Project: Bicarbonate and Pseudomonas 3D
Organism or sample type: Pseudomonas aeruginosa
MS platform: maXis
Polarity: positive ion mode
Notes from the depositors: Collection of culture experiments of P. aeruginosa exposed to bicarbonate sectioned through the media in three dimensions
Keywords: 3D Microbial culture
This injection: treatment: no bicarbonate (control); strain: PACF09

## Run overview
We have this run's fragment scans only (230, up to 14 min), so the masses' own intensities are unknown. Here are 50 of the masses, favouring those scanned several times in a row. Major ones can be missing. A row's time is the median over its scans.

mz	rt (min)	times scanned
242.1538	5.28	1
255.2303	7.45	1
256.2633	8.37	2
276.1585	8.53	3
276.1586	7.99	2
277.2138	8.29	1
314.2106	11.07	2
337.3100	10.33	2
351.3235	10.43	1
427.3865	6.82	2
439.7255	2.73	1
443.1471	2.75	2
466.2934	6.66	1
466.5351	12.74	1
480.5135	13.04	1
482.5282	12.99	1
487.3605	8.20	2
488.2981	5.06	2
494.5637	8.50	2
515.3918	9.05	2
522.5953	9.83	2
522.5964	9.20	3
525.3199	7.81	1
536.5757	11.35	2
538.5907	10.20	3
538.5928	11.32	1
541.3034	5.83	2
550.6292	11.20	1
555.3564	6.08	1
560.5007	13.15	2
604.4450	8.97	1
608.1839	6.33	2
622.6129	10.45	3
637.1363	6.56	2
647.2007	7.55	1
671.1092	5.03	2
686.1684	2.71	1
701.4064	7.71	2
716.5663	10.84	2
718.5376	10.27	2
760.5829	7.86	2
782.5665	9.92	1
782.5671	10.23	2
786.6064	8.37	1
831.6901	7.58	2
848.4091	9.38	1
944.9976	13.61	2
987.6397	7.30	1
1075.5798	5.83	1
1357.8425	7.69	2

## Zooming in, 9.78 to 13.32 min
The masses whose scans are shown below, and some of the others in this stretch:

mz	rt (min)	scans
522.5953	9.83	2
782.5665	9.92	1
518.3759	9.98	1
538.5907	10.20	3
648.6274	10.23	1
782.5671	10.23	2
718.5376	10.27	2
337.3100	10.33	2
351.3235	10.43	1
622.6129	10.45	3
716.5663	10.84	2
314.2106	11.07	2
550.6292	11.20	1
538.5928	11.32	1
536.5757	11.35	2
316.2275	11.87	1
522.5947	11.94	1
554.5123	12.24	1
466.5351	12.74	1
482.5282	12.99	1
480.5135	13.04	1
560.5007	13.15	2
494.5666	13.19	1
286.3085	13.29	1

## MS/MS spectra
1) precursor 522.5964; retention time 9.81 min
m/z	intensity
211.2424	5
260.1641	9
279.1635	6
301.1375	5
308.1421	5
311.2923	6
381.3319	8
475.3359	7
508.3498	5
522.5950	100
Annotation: Tentative composition C36H76N+.

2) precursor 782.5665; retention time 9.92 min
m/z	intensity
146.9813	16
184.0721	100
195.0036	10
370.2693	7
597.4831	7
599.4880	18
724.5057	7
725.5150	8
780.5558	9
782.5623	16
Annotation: Assigned product ions: 725.5150 C41H74O8P+, 370.2693 C17H41NO5P+, 195.0036 C5H8O6P+, 184.0721 C5H15NO4P+. Ion C44H81NO8P+, likely [M+H]+ of C44H80NO8P; structure open.

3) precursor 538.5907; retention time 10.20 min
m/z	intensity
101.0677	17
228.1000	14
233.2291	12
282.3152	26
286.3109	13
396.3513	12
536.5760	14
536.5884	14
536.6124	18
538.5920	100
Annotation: Assigned product ions: 286.3109 C18H40NO+, 282.3152 C19H40N+. Tentative composition C36H76NO+.

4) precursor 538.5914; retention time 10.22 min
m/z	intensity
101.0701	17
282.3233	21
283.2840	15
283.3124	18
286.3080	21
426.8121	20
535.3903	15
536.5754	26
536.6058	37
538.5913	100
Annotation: Tentative composition C36H76NO+. Much of the strong signal is not assigned to this ion.

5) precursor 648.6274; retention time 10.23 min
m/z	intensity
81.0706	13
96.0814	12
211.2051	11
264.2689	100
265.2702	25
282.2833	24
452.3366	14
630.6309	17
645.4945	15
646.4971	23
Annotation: Fragments: 264.2689 C18H34N+, 211.2051 C14H27O+, 96.0814 C6H10N+, 81.0706 C6H9+. Probably Cer 42:2;O2, C42H81NO3, as [M+H]+.

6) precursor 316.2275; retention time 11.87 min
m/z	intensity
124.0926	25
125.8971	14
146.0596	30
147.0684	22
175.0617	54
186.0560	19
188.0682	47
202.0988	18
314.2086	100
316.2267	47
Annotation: Ion formula C20H30NO2+; adduct and structure open.

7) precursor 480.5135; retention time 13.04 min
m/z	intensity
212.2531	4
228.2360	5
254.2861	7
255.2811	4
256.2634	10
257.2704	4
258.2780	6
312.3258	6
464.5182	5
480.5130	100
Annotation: Assigned product ions: 312.3258 C20H42NO+, 256.2634 C16H34NO+. Tentative composition C32H66NO+.

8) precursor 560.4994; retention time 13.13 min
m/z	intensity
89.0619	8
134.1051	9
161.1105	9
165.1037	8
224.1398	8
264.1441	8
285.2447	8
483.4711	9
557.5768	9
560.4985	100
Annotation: Ion formula C34H67NNaO3+; adduct and structure open. This ion alone may not settle the call.

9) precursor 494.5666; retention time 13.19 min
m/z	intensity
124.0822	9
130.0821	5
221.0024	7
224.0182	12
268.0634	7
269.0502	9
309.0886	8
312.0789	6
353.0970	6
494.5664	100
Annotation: Tentative composition C34H72N+. A better scan would help confirm this.

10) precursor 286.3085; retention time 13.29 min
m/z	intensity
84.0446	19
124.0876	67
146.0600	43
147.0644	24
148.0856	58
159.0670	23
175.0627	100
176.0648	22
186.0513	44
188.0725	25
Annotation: Fragments with one fitting formula: 84.0446 C4H6NO+. Possible markers: 84.0446 (glutamate or glutamine fragment).

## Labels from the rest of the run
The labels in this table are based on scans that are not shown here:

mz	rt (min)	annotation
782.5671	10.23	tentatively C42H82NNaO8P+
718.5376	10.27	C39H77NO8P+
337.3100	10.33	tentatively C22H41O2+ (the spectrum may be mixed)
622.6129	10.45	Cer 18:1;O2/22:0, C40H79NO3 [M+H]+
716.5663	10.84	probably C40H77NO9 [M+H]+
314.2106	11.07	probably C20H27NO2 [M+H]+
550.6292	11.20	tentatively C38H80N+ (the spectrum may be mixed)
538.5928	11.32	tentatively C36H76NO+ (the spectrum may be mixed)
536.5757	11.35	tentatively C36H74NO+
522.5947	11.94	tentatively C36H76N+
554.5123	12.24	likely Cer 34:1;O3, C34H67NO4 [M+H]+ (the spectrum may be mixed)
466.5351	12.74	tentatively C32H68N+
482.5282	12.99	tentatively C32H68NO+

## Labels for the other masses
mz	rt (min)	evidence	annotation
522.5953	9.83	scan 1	tentatively C36H76N+
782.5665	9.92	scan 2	probably C44H80NO8P [M+H]+
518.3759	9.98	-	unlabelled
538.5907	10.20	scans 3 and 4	tentatively C36H76NO+
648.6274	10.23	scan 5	likely Cer 42:2;O2, C42H81NO3 [M+H]+
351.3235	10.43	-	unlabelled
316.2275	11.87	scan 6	probably C20H30NO2+
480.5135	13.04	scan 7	tentatively C32H66NO+
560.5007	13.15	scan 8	probably C34H67NNaO3+
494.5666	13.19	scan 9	tentatively C34H72N+
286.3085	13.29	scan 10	unlabelled